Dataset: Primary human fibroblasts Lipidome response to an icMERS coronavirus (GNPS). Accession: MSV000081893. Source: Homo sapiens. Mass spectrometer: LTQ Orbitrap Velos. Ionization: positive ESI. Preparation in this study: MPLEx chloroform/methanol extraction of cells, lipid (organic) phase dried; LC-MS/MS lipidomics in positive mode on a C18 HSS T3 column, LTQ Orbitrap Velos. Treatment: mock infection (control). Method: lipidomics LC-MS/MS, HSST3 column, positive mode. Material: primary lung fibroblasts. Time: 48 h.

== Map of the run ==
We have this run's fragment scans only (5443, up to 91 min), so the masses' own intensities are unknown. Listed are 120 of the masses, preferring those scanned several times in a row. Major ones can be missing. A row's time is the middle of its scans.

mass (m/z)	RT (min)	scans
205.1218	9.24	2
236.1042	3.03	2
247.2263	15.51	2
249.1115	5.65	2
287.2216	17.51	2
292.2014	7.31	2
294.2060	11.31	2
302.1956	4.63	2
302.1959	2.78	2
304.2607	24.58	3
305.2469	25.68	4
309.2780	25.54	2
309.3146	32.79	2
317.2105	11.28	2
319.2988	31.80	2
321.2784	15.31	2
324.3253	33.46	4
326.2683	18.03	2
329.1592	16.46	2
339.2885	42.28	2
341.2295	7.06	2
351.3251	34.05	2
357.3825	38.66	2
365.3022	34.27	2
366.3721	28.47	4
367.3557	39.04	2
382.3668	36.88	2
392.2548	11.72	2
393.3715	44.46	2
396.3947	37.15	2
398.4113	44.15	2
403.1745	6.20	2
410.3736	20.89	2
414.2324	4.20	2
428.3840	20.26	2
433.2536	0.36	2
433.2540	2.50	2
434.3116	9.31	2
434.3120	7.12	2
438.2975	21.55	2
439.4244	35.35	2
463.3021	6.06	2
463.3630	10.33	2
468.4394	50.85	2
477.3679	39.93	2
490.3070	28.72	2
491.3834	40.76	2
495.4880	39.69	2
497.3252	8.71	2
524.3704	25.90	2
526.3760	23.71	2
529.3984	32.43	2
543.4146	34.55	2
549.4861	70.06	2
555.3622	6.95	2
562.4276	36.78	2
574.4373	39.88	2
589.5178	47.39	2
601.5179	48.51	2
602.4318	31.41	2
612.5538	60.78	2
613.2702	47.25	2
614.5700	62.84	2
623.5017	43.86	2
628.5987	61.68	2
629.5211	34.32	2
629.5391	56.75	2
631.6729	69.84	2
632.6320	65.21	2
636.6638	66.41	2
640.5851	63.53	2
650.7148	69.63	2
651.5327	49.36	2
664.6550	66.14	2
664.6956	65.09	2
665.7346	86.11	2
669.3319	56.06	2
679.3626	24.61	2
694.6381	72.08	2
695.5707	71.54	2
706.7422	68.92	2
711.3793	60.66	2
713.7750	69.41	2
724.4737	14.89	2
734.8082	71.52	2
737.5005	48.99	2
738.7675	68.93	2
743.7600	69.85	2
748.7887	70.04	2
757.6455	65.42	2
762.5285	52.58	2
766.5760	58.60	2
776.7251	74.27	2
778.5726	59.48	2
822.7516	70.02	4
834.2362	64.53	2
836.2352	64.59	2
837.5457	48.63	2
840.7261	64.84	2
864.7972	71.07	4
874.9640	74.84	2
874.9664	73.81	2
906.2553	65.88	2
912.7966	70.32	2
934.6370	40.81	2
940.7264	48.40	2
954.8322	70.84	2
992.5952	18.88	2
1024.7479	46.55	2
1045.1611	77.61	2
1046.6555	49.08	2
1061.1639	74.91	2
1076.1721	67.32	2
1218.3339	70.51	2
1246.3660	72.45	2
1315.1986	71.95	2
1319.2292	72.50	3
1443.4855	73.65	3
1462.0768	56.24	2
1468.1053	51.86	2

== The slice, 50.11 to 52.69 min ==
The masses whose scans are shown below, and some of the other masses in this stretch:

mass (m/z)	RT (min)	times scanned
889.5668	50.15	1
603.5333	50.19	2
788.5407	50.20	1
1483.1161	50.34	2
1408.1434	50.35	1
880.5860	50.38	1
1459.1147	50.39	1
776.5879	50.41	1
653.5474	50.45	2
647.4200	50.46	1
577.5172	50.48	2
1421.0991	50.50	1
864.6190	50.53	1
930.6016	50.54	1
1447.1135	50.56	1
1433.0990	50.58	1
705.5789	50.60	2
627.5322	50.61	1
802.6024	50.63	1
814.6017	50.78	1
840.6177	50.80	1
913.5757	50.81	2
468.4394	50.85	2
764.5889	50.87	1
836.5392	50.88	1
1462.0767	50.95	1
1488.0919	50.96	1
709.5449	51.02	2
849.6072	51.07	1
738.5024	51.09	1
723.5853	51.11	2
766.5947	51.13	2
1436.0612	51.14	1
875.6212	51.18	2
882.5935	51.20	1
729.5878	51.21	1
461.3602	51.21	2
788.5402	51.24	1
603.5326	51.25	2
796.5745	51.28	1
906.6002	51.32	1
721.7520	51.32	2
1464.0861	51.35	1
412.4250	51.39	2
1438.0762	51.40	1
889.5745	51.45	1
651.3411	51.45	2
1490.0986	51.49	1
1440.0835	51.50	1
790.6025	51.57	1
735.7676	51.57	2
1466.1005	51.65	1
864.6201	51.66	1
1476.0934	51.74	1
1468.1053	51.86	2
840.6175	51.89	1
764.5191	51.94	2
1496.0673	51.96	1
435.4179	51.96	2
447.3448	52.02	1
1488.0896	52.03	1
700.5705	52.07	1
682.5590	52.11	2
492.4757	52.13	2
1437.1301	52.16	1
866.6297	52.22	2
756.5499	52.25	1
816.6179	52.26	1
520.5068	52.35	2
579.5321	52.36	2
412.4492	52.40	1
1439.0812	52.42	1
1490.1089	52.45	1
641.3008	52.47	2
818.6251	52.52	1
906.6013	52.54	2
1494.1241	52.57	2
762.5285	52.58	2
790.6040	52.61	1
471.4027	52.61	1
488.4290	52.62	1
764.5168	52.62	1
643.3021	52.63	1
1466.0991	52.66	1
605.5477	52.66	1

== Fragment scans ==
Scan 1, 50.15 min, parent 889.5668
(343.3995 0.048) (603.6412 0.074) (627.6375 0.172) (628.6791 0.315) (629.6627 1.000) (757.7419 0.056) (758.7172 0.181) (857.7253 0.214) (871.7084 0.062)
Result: Best ion formula, uncertain: C47H84O13P+. What was isolated is the M+2 isotope of that ion.

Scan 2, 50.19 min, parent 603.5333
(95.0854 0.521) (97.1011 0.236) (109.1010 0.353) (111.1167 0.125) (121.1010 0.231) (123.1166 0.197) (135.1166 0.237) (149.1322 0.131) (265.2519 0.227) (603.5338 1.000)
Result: Ion formula C39H71O4+; adduct and structure open. Confidence 1.00. Likely class: Glycerolipids.
Annotated peaks:
603.5338 C39H71O4+ (precursor)
265.2519 C18H33O+
149.1322 C11H17+
135.1166 C10H15+
123.1166 C9H15+
121.1010 C9H13+
111.1167 C8H15+
109.1010 C8H13+
97.1011 C7H13+
95.0854 C7H11+

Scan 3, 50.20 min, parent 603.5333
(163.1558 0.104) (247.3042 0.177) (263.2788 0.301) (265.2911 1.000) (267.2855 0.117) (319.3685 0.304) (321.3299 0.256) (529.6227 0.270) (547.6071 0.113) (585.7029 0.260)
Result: Best ion formula, uncertain: C39H71O4+.

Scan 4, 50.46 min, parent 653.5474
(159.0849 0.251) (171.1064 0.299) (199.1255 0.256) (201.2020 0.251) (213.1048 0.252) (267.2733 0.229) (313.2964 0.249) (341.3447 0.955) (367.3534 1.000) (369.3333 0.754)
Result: Ion formula C43H73O4+; adduct and structure open. This scan alone may not settle the call. Some main peaks are unassigned, so the spectrum may be mixed.

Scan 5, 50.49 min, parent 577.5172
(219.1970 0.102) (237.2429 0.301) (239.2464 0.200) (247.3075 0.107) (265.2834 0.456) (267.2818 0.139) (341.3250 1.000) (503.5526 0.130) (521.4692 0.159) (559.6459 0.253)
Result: Ion formula C37H69O4+; adduct and structure open. This scan alone may not settle the call. Some main peaks are unassigned, so the spectrum may be mixed.

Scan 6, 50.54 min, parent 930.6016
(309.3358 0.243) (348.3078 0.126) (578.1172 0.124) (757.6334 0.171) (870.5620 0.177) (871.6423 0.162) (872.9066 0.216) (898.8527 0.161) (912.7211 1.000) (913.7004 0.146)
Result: Best ion formula, uncertain: C49H89NO13P+. Another ion of the same compound would help confirm this. Some main peaks are unassigned, so the spectrum may be mixed.

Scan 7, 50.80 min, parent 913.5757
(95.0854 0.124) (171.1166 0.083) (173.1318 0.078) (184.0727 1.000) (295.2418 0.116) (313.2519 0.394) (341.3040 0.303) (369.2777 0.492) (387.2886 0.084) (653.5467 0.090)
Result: By mass alone: 173.1318 C13H17+, 171.1166 C13H15+, 95.0854 C7H11+.

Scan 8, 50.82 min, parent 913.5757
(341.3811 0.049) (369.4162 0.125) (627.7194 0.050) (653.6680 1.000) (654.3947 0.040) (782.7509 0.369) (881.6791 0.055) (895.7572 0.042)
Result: Ion formula C49H86O13P+; adduct and structure open. This scan alone may not settle the call. Some main peaks are unassigned, so the spectrum may be mixed.

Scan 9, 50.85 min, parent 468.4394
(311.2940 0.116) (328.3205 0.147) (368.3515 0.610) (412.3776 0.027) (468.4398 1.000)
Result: Likely formula C29H57NO3 ([M+H]+, ion C29H58NO3+). Confidence 0.92. Likely class: Fatty Acyls.
Annotated peaks:
468.4398 C29H58NO3+ (precursor)
412.3776 C25H50NO3+ (loss of C4H8)
368.3515 C23H46NO2+
328.3205 C20H42NO2+
311.2940 C20H39O2+
Chance of each structure for C29H57NO3 [M+H]+:
CCCCCCCCCCCCCCCCCC(=O)OCCN1C(C)(C)CC(O)CC1(C)C, p=51%
other, p=49%

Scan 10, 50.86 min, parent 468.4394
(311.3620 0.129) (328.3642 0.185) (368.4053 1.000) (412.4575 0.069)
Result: Best ion formula, uncertain: C29H58NO3+. This scan alone may not settle the call. Some main peaks are unassigned, so the spectrum may be mixed.

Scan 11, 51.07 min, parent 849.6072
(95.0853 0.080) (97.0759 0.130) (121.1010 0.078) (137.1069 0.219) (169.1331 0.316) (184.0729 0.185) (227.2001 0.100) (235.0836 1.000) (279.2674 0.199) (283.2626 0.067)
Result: By mass alone: 137.1069 C8H13N2+, 121.1010 C9H13+, 97.0759 C5H9N2+, 95.0853 C7H11+.

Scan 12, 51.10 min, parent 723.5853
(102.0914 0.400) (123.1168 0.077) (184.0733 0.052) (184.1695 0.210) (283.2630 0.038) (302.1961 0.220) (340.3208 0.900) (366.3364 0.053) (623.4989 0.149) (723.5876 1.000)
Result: Best ion formula, uncertain: C42H79N2O7+. Confidence 0.62.
Annotated peaks:
723.5876 C42H79N2O7+ (precursor)
366.3364 C23H44NO2+
340.3208 C21H42NO2+
302.1961 C15H28NO5+
283.2630 C18H35O2+
184.1695 C11H22NO+
123.1168 C9H15+
102.0914 C5H12NO+

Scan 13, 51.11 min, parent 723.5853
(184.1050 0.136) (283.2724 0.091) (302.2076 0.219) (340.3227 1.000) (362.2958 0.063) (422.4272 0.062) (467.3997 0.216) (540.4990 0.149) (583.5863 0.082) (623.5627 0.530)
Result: Best ion formula, uncertain: C42H79N2O7+. This scan alone may not settle the call.

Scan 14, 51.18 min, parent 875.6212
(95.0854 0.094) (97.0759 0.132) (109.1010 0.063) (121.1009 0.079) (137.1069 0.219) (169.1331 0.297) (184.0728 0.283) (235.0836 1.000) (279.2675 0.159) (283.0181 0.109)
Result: By mass alone: 137.1069 C8H13N2+, 121.1009 C9H13+, 109.1010 C8H13+, 97.0759 C5H9N2+, 95.0854 C7H11+.

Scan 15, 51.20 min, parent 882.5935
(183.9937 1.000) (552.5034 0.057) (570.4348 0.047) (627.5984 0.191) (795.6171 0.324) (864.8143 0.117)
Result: Likely formula C52H84NO8P ([M+H]+, ion C52H85NO8P+). This scan alone may not settle the call. Confidence 0.71.

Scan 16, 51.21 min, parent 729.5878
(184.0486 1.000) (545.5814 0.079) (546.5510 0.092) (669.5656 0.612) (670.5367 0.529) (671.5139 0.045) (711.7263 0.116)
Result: Likely formula C41H81N2O6P ([M+H]+, ion C41H82N2O6P+). This scan alone may not settle the call. Confidence 0.71.
Annotated peaks:
671.5139 C37H72N2O6P+ (loss of C4H10)
669.5656 C39H78N2O4P+ (loss of C2H4O2)

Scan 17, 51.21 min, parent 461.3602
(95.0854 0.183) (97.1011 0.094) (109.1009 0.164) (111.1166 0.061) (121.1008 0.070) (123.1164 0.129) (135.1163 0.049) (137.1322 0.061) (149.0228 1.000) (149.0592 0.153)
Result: Likely formula C29H48O4 ([M+H]+, ion C29H49O4+). Confidence 0.86. Likely class: Benzene and substituted derivatives.
Annotated peaks:
149.0592 C9H9O2+
149.0228 C8H5O3+
137.1322 C10H17+
135.1163 C10H15+
123.1164 C9H15+
121.1008 C9H13+
111.1166 C8H15+
109.1009 C8H13+
97.1011 C7H13+
95.0854 C7H11+
Chance of each structure for C29H48O4 [M+H]+:
1-O-decyl 2-O-undecyl benzene-1,2-dicarboxylate, CCCCCCCCCCCOC(=O)c1ccccc1C(=O)OCCCCCCCCCC, p=19%
2-henicosoxycarbonylbenzoic acid, CCCCCCCCCCCCCCCCCCCCCOC(=O)c1ccccc1C(=O)O, p=7%
1-O-decyl 2-O-(9-methyldecyl) benzene-1,2-dicarboxylate, CCCCCCCCCCOC(=O)c1ccccc1C(=O)OCCCCCCCCC(C)C, p=3%
other, p=71%

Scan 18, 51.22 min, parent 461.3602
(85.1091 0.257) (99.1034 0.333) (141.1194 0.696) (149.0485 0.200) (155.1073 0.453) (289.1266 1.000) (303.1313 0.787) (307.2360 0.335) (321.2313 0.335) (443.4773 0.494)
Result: Ion formula C29H49O4+; adduct and structure open. This scan alone may not settle the call. Some main peaks are unassigned, so the spectrum may be mixed.

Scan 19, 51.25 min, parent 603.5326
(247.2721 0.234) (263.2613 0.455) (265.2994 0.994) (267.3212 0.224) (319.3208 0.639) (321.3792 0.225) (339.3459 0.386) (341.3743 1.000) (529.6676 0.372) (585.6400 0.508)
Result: Best ion formula, uncertain: C39H71O4+. Some main peaks are unassigned, so the spectrum may be mixed.

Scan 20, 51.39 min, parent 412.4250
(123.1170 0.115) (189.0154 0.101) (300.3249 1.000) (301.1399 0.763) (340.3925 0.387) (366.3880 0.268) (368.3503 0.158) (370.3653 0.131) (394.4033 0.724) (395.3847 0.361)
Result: By mass alone: 123.1170 C9H15+.

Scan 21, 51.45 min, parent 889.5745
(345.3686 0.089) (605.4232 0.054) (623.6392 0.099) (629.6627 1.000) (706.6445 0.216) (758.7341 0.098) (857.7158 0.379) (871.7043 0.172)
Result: Best ion formula, uncertain: C47H86O13P+. This scan alone may not settle the call.

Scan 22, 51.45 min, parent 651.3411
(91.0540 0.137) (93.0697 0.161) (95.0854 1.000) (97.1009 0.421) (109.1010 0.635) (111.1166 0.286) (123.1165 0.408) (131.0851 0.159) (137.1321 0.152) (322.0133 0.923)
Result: By mass alone: 137.1321 C10H17+, 131.0851 C10H11+, 123.1165 C9H15+, 111.1166 C8H15+, 109.1010 C8H13+, 97.1009 C7H13+, 95.0854 C7H11+, 93.0697 C7H9+, 91.0540 C7H7+.

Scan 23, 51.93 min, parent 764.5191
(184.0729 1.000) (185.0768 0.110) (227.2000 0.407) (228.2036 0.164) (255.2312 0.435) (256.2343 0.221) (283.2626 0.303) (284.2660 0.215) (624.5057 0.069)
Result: Best ion formula, uncertain: C43H75NO8P+. Confidence 0.83.
Annotated peaks:
283.2626 C18H35O2+
255.2312 C16H31O2+
227.2000 C14H27O2+
184.0729 C5H15NO4P+

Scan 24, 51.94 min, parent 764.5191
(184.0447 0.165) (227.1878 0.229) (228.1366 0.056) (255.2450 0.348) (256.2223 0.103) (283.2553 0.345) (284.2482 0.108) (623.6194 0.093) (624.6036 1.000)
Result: Best ion formula, uncertain: C43H75NO8P+. This scan alone may not settle the call. Some main peaks are unassigned, so the spectrum may be mixed.

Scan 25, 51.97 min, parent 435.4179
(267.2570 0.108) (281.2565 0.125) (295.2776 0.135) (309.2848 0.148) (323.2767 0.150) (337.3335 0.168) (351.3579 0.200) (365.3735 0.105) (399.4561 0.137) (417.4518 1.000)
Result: Ion formula C29H55O2+; adduct and structure open. This scan alone may not settle the call. Some main peaks are unassigned, so the spectrum may be mixed.

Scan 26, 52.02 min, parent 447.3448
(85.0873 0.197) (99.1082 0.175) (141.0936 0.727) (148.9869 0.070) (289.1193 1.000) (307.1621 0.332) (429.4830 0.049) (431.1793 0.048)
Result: Best ion formula, uncertain: C28H47O4+. Some main peaks are unassigned, so the spectrum may be mixed.

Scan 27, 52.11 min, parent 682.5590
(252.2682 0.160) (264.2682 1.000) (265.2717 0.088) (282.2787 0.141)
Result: A weak lead: HexCer 34:1;O2, C40H77NO8, [M+H-H2O]+. This scan alone may not settle the call. Confidence 0.69.
Annotated peaks:
282.2787 C18H36NO+
264.2682 C18H34N+
252.2682 C17H34N+

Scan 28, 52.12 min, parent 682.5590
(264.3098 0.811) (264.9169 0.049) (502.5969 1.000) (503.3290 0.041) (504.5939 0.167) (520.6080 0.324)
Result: Ion formula C40H76NO7+; adduct and structure open. This scan alone may not settle the call. Some main peaks are unassigned, so the spectrum may be mixed.

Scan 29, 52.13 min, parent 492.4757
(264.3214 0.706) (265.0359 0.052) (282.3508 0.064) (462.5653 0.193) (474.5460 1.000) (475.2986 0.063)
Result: Ion formula C32H62NO2+; adduct and structure open. This scan alone may not settle the call. Some main peaks are unassigned, so the spectrum may be mixed.

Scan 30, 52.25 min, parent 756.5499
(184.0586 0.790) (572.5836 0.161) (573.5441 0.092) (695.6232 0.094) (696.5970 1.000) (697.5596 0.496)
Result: Best ion formula, uncertain: C42H79NO8P+. This scan alone may not settle the call.

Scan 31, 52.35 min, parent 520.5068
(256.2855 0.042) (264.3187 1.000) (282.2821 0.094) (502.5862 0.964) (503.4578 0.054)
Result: Best ion formula, uncertain: C34H66NO2+. Some main peaks are unassigned, so the spectrum may be mixed.

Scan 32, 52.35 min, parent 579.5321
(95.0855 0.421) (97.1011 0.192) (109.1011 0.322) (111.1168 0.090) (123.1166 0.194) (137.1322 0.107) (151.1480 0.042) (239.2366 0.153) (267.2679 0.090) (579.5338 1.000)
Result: Best ion formula, uncertain: C37H71O4+.
Annotated peaks:
579.5338 C37H71O4+ (precursor)
267.2679 C18H35O+
239.2366 C16H31O+
151.1480 C11H19+
137.1322 C10H17+
123.1166 C9H15+
111.1168 C8H15+
109.1011 C8H13+
97.1011 C7H13+
95.0855 C7H11+

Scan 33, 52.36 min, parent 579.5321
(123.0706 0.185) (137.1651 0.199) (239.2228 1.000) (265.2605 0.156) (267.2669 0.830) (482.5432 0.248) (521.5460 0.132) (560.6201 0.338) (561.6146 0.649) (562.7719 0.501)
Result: Ion formula C37H71O4+; adduct and structure open. This scan alone may not settle the call.

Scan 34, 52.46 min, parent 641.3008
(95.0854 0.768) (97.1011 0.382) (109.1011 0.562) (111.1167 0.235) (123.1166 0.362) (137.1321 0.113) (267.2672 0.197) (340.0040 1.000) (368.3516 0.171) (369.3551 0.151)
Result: By mass alone: 137.1321 C10H17+, 123.1166 C9H15+, 111.1167 C8H15+, 109.1011 C8H13+, 97.1011 C7H13+, 95.0854 C7H11+.

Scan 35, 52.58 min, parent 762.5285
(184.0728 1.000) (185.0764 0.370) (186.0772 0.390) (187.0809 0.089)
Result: Likely formula C40H76NO10P ([M+H]+, ion C40H77NO10P+). Confidence 0.97.
Annotated peaks:
184.0728 C5H15NO4P+

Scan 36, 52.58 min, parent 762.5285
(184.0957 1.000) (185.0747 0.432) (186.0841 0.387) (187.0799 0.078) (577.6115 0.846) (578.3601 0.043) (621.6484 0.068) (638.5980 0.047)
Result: Ion formula C40H77NO10P+; adduct and structure open. This scan alone may not settle the call. Some main peaks are unassigned, so the spectrum may be mixed.

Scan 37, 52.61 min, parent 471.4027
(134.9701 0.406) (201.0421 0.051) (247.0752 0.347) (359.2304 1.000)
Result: Best ion formula, uncertain: C28H55O5+. This scan alone may not settle the call. Some main peaks are unassigned, so the spectrum may be mixed.

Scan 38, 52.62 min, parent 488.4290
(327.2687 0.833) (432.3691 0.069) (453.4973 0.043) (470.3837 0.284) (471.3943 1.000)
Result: Best ion formula, uncertain: C28H58NO5+. This scan alone may not settle the call. Some main peaks are unassigned, so the spectrum may be mixed.

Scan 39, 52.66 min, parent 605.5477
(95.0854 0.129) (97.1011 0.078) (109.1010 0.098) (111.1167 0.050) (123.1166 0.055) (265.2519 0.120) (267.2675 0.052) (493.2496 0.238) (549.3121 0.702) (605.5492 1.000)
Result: Best ion formula, uncertain: C39H73O4+.

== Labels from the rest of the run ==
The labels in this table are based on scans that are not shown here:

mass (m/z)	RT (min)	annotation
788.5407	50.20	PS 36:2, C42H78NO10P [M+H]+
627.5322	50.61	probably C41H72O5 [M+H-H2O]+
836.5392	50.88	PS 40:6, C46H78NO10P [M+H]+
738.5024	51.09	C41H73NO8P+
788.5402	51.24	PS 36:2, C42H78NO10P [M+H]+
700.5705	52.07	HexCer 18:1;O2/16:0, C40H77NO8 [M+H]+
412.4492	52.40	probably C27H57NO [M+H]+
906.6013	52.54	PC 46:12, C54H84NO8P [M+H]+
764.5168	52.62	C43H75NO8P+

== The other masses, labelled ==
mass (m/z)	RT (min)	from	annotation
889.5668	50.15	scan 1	perhaps an isotope peak of C47H84O13P+
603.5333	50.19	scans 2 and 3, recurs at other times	C39H71O4+ (perhaps background, or a peak's tail)
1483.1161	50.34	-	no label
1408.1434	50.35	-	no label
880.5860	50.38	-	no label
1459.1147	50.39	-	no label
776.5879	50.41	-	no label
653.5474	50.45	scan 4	probably C43H73O4+ (the spectrum may be mixed)
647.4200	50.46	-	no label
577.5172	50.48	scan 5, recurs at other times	probably C37H69O4+ (the spectrum may be mixed) (perhaps background, or a peak's tail)
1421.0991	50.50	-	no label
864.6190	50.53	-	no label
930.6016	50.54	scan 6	tentatively C49H89NO13P+ (the spectrum may be mixed)
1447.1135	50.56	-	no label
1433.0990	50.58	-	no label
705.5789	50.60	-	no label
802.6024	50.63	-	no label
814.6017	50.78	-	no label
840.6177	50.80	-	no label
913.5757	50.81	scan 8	probably C49H86O13P+ (the spectrum may be mixed)
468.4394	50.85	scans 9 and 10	probably C29H57NO3 [M+H]+
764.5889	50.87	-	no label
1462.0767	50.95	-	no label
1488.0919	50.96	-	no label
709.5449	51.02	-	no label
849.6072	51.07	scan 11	no label
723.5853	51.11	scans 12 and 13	tentatively C42H79N2O7+
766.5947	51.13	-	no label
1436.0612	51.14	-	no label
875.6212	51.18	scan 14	no label
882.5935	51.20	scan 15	probably C52H84NO8P [M+H]+
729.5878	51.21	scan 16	probably C41H81N2O6P [M+H]+
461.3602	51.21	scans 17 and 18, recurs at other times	probably C29H48O4 [M+H]+ (perhaps background, or a peak's tail)
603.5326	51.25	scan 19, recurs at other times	tentatively C39H71O4+ (the spectrum may be mixed) (perhaps background, or a peak's tail)
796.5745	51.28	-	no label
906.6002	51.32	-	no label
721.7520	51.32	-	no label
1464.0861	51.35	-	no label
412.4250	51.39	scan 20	no label
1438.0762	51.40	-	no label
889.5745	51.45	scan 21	tentatively C47H86O13P+
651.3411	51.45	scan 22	no label
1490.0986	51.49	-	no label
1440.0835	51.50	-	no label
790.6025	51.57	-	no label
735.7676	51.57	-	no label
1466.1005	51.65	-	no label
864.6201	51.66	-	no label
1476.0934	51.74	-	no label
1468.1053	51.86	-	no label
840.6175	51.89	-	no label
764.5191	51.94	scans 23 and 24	tentatively C43H75NO8P+
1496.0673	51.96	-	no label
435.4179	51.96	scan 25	probably C29H55O2+ (the spectrum may be mixed)
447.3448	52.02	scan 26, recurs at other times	tentatively C28H47O4+ (the spectrum may be mixed) (perhaps background, or a peak's tail)
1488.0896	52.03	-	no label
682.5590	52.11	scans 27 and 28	tentatively HexCer 34:1;O2, C40H77NO8 [M+H-H2O]+
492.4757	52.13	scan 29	probably C32H62NO2+ (the spectrum may be mixed)
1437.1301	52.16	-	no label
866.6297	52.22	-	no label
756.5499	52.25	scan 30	tentatively C42H79NO8P+
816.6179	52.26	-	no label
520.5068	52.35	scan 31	tentatively C34H66NO2+ (the spectrum may be mixed)
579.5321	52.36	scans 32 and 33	tentatively C37H71O4+
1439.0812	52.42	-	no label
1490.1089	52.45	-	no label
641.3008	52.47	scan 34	no label
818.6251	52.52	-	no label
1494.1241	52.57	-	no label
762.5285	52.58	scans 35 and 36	probably C40H76NO10P [M+H]+
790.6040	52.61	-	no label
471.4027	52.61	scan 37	tentatively C28H55O5+ (the spectrum may be mixed)
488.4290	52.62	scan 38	tentatively C28H58NO5+ (the spectrum may be mixed)
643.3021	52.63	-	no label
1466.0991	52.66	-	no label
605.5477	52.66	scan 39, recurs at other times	tentatively C39H73O4+ (perhaps background, or a peak's tail)